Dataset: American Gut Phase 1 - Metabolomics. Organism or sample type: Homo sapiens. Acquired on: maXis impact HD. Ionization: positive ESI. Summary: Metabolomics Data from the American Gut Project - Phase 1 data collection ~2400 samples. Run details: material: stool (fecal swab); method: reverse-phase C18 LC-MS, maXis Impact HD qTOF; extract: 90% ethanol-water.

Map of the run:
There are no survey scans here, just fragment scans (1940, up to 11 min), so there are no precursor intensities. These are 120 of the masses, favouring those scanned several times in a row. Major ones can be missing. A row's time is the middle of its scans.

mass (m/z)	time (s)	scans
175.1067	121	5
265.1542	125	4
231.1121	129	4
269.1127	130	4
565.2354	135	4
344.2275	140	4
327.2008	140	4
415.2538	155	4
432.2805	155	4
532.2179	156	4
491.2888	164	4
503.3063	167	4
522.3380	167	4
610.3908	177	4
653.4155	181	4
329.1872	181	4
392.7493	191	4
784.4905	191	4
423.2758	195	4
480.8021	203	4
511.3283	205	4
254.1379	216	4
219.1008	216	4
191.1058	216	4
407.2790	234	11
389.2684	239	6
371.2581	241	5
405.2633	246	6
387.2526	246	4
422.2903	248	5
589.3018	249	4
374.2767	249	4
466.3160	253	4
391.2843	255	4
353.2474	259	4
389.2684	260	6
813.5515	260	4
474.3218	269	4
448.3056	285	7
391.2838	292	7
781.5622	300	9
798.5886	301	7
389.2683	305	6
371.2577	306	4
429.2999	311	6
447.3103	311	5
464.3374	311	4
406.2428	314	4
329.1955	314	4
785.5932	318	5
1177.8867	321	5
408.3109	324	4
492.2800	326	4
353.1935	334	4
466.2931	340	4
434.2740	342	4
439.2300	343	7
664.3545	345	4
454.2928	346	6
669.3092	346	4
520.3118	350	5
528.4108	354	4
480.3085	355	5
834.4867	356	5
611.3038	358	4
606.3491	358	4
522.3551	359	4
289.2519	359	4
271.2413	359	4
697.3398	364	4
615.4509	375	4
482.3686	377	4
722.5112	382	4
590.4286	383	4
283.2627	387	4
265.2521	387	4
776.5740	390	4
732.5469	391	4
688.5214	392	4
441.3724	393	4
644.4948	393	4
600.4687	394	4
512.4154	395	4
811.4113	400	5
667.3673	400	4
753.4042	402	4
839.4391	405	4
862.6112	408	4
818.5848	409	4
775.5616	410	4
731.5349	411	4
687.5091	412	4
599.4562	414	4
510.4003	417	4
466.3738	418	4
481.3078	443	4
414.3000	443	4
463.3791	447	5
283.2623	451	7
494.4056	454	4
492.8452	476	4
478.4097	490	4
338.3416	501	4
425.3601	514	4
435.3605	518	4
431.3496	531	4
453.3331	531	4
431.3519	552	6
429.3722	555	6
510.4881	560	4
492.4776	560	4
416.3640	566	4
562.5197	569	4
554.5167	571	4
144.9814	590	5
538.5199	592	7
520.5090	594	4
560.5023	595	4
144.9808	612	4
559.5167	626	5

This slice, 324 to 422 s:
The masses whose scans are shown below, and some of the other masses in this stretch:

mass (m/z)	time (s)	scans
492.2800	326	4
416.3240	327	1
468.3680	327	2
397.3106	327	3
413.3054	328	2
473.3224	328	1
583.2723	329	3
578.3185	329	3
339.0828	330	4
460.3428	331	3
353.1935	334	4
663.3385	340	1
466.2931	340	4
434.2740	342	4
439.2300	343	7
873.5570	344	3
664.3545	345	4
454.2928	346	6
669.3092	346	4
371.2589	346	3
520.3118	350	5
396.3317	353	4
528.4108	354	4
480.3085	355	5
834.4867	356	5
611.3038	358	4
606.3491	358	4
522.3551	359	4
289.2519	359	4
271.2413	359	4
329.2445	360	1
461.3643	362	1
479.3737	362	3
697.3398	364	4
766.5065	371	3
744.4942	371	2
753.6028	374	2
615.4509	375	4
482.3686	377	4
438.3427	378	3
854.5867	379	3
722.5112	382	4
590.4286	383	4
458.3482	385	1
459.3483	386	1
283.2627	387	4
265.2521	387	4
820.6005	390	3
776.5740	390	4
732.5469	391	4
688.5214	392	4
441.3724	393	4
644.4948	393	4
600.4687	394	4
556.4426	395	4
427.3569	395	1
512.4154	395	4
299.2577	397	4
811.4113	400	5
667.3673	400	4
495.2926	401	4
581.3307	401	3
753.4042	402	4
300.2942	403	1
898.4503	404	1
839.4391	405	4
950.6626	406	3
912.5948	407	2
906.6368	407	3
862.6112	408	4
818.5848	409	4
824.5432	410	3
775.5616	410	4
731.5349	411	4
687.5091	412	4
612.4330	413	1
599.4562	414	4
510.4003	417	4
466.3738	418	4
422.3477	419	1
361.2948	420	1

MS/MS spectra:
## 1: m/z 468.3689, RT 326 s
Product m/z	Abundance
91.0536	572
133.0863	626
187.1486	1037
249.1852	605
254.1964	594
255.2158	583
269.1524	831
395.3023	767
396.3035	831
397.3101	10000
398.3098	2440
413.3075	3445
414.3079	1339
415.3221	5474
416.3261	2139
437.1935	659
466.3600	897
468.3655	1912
Ion formula C27H50NO5+; adduct and structure open.

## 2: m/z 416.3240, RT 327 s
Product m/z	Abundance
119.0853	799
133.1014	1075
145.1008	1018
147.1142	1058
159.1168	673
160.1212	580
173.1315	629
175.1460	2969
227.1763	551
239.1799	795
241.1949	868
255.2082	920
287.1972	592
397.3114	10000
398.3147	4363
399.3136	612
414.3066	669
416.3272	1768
Fragments with one fitting formula: 173.1315 C13H17+, 159.1168 C12H15+, 145.1008 C11H13+, 119.0853 C9H11+. No formula scored well. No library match.

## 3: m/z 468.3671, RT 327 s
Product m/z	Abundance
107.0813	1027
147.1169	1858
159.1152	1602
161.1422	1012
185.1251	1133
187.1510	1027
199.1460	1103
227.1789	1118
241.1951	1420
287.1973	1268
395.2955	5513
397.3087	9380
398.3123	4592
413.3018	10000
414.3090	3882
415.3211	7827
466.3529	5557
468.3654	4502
Ion formula C27H50NO5+; adduct and structure open.

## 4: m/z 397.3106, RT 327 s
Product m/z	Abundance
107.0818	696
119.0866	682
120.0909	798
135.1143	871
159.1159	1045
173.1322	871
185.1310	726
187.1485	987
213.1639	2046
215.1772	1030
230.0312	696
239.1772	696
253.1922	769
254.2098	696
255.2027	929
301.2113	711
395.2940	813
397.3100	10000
Ion formula probably C27H41O2+. A better scan would help confirm this.

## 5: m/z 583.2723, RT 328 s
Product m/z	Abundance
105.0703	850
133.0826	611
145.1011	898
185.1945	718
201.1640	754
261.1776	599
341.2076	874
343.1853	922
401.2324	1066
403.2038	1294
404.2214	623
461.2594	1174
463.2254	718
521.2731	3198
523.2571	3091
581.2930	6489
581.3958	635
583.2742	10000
Fragments with one fitting formula: 145.1011 C11H13+. No formula scored well. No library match.

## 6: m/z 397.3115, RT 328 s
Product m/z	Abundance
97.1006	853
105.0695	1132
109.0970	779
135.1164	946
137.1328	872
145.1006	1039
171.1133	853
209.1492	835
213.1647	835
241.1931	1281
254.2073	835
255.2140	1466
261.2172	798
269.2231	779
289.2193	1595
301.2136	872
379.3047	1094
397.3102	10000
Ion formula probably C27H41O2+. A better scan would help confirm this.

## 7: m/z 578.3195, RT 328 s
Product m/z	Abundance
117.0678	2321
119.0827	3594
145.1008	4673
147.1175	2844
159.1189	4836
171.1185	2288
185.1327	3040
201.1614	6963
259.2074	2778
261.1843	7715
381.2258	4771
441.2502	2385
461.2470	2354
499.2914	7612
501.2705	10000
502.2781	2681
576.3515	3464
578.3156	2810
Ion formula probably C27H48NO12+. A better scan would help confirm this.

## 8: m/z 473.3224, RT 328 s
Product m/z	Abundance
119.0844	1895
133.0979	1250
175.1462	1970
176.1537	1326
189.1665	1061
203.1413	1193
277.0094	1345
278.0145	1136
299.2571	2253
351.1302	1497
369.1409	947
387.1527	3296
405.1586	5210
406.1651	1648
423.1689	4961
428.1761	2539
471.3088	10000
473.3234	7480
Ion formula C27H46NaO5+; adduct and structure open. This ion alone may not settle the call.

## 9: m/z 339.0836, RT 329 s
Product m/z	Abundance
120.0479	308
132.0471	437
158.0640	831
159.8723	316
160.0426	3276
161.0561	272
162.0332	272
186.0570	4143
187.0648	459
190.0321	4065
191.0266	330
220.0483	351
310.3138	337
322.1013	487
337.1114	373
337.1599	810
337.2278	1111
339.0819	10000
Likely formula C15H18N2O3S2 ([M+H]+, ion C15H19N2O3S2+).
Peak formulas, by exact mass: 339.0819: C15H19N2O3S2+ precursor; 191.0266: C9H7N2OS+; 190.0321: C10H8NOS+; 186.0570: C8H12NO2S+; 160.0426: C6H10NO2S+; 132.0471: C5H10NOS+; 120.0479: C4H10NOS+

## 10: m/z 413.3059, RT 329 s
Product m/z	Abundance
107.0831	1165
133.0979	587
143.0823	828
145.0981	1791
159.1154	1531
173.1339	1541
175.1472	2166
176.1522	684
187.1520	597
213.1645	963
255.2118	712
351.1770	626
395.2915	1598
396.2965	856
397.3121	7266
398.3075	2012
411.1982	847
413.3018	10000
Ion formula probably C27H41O3+. Possibly formed in the source.

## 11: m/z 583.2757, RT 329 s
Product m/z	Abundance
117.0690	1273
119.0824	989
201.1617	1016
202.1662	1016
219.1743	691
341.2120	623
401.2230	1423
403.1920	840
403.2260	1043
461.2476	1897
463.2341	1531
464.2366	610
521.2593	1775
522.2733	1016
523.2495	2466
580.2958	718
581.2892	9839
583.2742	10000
Ion formula probably C29H43O12+. A better scan would help confirm this.

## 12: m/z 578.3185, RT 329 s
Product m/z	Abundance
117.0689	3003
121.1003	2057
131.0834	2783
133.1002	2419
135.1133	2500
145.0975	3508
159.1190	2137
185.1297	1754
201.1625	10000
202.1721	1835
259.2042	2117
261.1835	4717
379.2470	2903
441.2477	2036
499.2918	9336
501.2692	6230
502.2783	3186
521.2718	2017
Ion formula probably C27H48NO12+. A better scan would help confirm this.

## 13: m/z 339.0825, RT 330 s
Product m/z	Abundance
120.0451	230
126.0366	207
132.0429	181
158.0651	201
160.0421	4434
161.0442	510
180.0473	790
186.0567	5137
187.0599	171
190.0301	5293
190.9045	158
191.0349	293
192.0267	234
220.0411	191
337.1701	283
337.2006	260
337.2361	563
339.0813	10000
Tentatively Pyochelin Methyl Ester, COC(=O)C1CSC(C2CSC(c3ccccc3O)=N2)N1C (C15H18N2O3S2, [M+H]+). Class: Carboxylic acids and derivatives.
Peak formulas, by exact mass: 339.0813: C15H19N2O3S2+ precursor; 186.0567: C8H12NO2S+; 180.0473: C9H10NOS+; 160.0421: C6H10NO2S+
Chance of each structure for C15H18N2O3S2 [M+H]+: Pyochelin Methyl Ester, COC(=O)C1CSC(C2CSC(c3ccccc3O)=N2)N1C: 52%; Thiazostatin B, CN1C(C2CSC(c3ccccc3O)=N2)SCC1(C)C(=O)O: 22%; something else: 26%

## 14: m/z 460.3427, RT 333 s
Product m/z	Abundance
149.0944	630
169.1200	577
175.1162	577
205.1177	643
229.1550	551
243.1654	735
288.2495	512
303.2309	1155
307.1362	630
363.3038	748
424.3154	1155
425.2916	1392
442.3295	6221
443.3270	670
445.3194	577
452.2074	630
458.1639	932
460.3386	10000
Ion formula probably C28H46NO4+.
Peak formulas, by exact mass: 460.3386: C28H46NO4+ precursor; 442.3295: C28H44NO3+ (H2O lost); 363.3038: C27H39+; 303.2309: C20H31O2+; 149.0944: C10H13O+

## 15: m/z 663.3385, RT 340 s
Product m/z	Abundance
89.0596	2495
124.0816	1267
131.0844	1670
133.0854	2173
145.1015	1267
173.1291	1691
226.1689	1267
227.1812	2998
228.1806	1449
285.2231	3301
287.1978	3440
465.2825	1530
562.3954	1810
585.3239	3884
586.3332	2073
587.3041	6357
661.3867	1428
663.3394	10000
Fragments with one fitting formula: 133.0854 C6H13O3+, 131.0844 C10H11+, 89.0596 C4H9O2+. Commonly read as 133.0854 (polyethylene glycol unit), 89.0596 (polyethylene glycol unit), though other structures fit. No formula scored well. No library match.

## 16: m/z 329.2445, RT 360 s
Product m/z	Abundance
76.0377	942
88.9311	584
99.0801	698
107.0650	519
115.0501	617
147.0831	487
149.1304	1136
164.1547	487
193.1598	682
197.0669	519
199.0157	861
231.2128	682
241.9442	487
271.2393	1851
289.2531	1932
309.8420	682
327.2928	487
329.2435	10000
Ion formula probably C20H34NaO2+. A better scan would help confirm this.

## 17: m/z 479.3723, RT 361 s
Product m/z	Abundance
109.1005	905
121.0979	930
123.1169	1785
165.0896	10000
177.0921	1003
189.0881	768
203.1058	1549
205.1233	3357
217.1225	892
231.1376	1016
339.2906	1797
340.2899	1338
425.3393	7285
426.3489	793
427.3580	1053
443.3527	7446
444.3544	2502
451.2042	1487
Ion formula C29H51O5+; adduct and structure open. A better scan would help confirm this.
Peak formulas, by exact mass: 425.3393: C29H45O2+ (3 H2O lost); 231.1376: C15H19O2+; 203.1058: C13H15O2+; 165.0896: C10H13O2+; 123.1169: C9H15+; 109.1005: C8H13+

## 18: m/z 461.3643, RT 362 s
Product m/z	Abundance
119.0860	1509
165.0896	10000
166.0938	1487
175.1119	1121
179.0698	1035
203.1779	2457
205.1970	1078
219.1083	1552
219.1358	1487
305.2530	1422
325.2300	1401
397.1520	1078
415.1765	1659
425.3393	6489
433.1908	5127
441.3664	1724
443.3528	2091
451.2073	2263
Ion formula C29H49O4+; adduct and structure open. A better scan would help confirm this.

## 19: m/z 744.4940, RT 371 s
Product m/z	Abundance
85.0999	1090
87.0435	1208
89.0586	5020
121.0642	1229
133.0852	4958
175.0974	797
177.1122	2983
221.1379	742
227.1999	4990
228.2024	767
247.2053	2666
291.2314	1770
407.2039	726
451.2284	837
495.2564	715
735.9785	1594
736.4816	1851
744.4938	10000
Fragments with one fitting formula: 133.0852 C6H13O3+, 121.0642 C8H9O+, 89.0586 C4H9O2+, 87.0435 C4H7O2+, 85.0999 C6H13+. Commonly read as 133.0852 (polyethylene glycol unit), 89.0586 (polyethylene glycol unit), though other structures fit. No formula scored well. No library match.

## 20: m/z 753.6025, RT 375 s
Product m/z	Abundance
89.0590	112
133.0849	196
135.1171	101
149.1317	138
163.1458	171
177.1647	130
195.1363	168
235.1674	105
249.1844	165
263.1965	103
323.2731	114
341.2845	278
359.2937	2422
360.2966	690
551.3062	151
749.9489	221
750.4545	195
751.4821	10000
Ion formula C48H81O6+; adduct and structure open. A better scan would help confirm this. Some main peaks are unassigned, so the spectrum may be mixed.

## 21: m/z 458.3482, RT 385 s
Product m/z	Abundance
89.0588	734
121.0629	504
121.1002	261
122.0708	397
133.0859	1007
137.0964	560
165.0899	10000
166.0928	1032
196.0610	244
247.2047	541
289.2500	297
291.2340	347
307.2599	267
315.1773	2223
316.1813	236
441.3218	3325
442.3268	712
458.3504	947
Ion formula probably C25H48NO6+.
Peak formulas, by exact mass: 458.3504: C25H48NO6+ precursor; 315.1773: C16H27O6+; 247.2047: C17H27O+; 165.0899: C10H13O2+
Chance of each structure for C25H44O6 [M+NH4]+: CCCCCCCCCc1ccc(OCCOCCOCCOCCOCCO)cc1: 38%; something else: 62%

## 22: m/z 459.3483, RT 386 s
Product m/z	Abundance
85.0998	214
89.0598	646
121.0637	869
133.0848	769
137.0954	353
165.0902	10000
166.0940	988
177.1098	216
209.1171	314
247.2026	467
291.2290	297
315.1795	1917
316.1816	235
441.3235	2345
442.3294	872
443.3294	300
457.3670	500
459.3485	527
Likely formula C29H46O4 ([M+H]+, ion C29H47O4+).
Peak formulas, by exact mass: 459.3485: C29H47O4+ precursor; 165.0902: C10H13O2+; 121.0637: C8H9O+

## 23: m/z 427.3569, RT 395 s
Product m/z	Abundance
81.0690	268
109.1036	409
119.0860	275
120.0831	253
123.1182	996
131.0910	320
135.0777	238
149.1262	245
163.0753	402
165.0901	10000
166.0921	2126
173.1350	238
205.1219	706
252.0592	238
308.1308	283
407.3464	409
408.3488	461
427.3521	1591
Ion formula C29H47O2+; adduct and structure open. Class: Prenol lipids. A better scan would help confirm this.
Peak formulas, by exact mass: 427.3521: C29H47O2+ precursor; 205.1219: C13H17O2+; 165.0901: C10H13O2+; 163.0753: C10H11O2+
Chance of each structure for C29H46O2 [M+H]+: CC(C)=CCCC(C)=CCCC(C)CCCC1(C)CCc2c(C)c(O)c(C)c(C)c2O1: 42%; CC(C)=CCCC(C)=CCCC(C)=CCCC(C)CCc1c(C)c(O)c(C)c(C)c1O: 6%; something else: 52%

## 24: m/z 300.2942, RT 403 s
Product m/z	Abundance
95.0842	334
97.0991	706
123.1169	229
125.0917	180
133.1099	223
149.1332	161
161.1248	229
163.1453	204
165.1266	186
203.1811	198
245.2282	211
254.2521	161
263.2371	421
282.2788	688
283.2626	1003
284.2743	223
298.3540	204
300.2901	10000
Precursor loses C2H6O to 254.2521. No formula scored well. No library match.

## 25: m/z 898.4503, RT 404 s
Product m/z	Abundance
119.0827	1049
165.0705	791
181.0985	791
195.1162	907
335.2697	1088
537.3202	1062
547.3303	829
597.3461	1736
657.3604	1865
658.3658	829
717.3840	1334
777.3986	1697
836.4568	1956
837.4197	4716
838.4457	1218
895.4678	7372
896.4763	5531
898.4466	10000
Ion formula probably C43H70NaO18+. The selected precursor is its M+1 isotope peak.

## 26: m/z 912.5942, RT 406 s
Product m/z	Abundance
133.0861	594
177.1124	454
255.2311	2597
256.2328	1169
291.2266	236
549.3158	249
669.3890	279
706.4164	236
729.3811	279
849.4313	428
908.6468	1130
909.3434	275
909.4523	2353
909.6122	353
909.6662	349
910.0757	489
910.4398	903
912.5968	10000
No formula scored well. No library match.

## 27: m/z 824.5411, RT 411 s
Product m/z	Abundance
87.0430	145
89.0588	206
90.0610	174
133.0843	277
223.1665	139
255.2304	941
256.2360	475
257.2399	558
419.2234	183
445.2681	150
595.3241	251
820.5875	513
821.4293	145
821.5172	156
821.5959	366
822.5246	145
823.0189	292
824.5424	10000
Fragments with one fitting formula: 89.0588 C4H9O2+, 87.0430 C4H7O2+. Commonly read as 89.0588 (polyethylene glycol unit), though other structures fit. No formula scored well. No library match.

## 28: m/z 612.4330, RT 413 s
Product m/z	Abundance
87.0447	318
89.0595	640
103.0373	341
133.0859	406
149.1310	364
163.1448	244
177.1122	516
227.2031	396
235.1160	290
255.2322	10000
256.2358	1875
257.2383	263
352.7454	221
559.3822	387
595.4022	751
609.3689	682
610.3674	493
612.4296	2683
Ion formula probably C30H62NO11+. This ion alone may not settle the call.

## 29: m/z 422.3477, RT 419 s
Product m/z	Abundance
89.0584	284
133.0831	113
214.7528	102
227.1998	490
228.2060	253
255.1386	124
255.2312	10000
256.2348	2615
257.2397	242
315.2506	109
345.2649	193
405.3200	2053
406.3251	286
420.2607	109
Ion formula C22H48NO6+; adduct and structure open. Some main peaks are unassigned, so the spectrum may be mixed.

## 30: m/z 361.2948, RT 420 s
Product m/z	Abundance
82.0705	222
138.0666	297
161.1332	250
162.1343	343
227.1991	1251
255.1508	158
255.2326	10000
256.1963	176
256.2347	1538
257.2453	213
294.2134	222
Ion formula probably C20H41O5+. A better scan would help confirm this.

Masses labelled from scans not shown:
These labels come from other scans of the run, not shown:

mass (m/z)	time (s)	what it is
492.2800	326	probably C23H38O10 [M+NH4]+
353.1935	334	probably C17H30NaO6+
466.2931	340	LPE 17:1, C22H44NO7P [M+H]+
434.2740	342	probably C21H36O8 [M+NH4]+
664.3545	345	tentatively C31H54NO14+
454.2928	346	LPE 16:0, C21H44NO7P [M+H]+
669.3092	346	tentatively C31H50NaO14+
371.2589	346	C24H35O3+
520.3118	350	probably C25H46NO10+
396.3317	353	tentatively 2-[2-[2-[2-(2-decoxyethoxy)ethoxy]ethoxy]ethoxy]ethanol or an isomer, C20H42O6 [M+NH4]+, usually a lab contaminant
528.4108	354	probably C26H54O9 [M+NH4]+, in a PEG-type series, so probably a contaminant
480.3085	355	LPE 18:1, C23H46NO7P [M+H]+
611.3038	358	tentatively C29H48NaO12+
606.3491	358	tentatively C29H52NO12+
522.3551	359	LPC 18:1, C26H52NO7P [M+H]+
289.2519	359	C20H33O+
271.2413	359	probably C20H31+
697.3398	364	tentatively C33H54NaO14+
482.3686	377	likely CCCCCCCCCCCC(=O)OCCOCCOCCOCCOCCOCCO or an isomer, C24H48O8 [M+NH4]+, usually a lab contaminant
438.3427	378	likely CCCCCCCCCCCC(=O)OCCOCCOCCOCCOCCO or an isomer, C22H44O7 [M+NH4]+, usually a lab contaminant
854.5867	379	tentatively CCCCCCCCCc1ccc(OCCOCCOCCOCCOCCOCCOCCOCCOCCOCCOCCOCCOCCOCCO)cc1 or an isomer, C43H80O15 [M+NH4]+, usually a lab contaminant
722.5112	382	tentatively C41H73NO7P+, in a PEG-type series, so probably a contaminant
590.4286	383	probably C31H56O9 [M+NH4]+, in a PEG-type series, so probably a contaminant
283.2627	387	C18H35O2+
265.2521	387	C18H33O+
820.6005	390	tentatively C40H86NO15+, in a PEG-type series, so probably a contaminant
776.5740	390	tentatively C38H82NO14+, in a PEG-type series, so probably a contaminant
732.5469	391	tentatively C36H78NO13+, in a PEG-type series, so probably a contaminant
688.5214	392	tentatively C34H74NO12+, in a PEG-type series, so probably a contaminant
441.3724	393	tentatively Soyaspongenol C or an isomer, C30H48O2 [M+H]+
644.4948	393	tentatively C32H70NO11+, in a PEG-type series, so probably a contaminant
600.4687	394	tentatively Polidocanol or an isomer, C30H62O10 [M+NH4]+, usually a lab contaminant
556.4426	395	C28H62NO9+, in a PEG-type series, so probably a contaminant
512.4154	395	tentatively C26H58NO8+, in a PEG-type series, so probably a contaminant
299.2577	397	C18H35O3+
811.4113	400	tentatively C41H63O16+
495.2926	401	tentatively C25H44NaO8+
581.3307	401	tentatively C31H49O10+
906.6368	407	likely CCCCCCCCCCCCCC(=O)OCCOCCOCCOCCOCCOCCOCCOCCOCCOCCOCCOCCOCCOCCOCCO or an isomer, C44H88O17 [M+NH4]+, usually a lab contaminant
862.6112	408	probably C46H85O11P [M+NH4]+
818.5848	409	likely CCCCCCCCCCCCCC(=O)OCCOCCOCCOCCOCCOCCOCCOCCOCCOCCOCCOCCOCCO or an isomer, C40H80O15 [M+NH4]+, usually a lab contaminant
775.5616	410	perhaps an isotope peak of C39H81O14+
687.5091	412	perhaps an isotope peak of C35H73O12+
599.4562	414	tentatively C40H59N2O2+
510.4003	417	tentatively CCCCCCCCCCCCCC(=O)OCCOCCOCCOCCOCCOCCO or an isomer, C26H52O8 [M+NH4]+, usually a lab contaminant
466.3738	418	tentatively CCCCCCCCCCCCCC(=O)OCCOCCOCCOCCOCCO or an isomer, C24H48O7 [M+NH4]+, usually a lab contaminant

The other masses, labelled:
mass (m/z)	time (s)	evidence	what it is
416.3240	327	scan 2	unknown
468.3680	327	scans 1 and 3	probably C27H50NO5+
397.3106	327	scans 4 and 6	tentatively C27H41O2+
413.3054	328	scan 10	tentatively C27H41O3+
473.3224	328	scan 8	probably C27H46NaO5+
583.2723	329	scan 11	tentatively C29H43O12+
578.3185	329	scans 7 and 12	tentatively C27H48NO12+
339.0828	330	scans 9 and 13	tentatively Pyochelin Methyl Ester, C15H18N2O3S2 [M+H]+
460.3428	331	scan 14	tentatively C28H46NO4+
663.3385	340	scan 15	unknown
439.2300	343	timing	probably [M+Na]+ of the molecule that gives 434.2740 (C21H36O8)
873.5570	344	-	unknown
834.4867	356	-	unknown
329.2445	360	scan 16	tentatively C20H34NaO2+
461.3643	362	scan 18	probably C29H49O4+
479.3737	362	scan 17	probably C29H51O5+
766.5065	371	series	probably a PEG-type polymer or detergent, one of a series with steps of C2H4O
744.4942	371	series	probably a PEG-type polymer or detergent, one of a series with steps of C2H4O
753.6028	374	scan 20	probably C48H81O6+ (the spectrum may be mixed)
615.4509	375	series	probably a PEG-type polymer or detergent, one of a series with steps of C2H4O
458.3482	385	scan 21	tentatively C25H48NO6+, in a PEG-type series, so probably a contaminant
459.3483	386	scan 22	probably C29H46O4 [M+H]+
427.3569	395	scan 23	probably C29H47O2+
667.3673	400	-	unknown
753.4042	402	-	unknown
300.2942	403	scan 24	unknown
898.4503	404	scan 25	perhaps an isotope peak of C43H70NaO18+
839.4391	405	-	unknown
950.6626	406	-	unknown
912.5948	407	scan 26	unknown
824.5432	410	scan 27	unknown
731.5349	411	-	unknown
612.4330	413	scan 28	tentatively C30H62NO11+
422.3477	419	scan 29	probably C22H48NO6+ (the spectrum may be mixed)
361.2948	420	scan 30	tentatively C20H41O5+

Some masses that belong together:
- At 342 s, 2 masses probably come from one molecule, C21H36O8: 434.2740 [M+NH4]+ and 439.2300 [M+Na]+.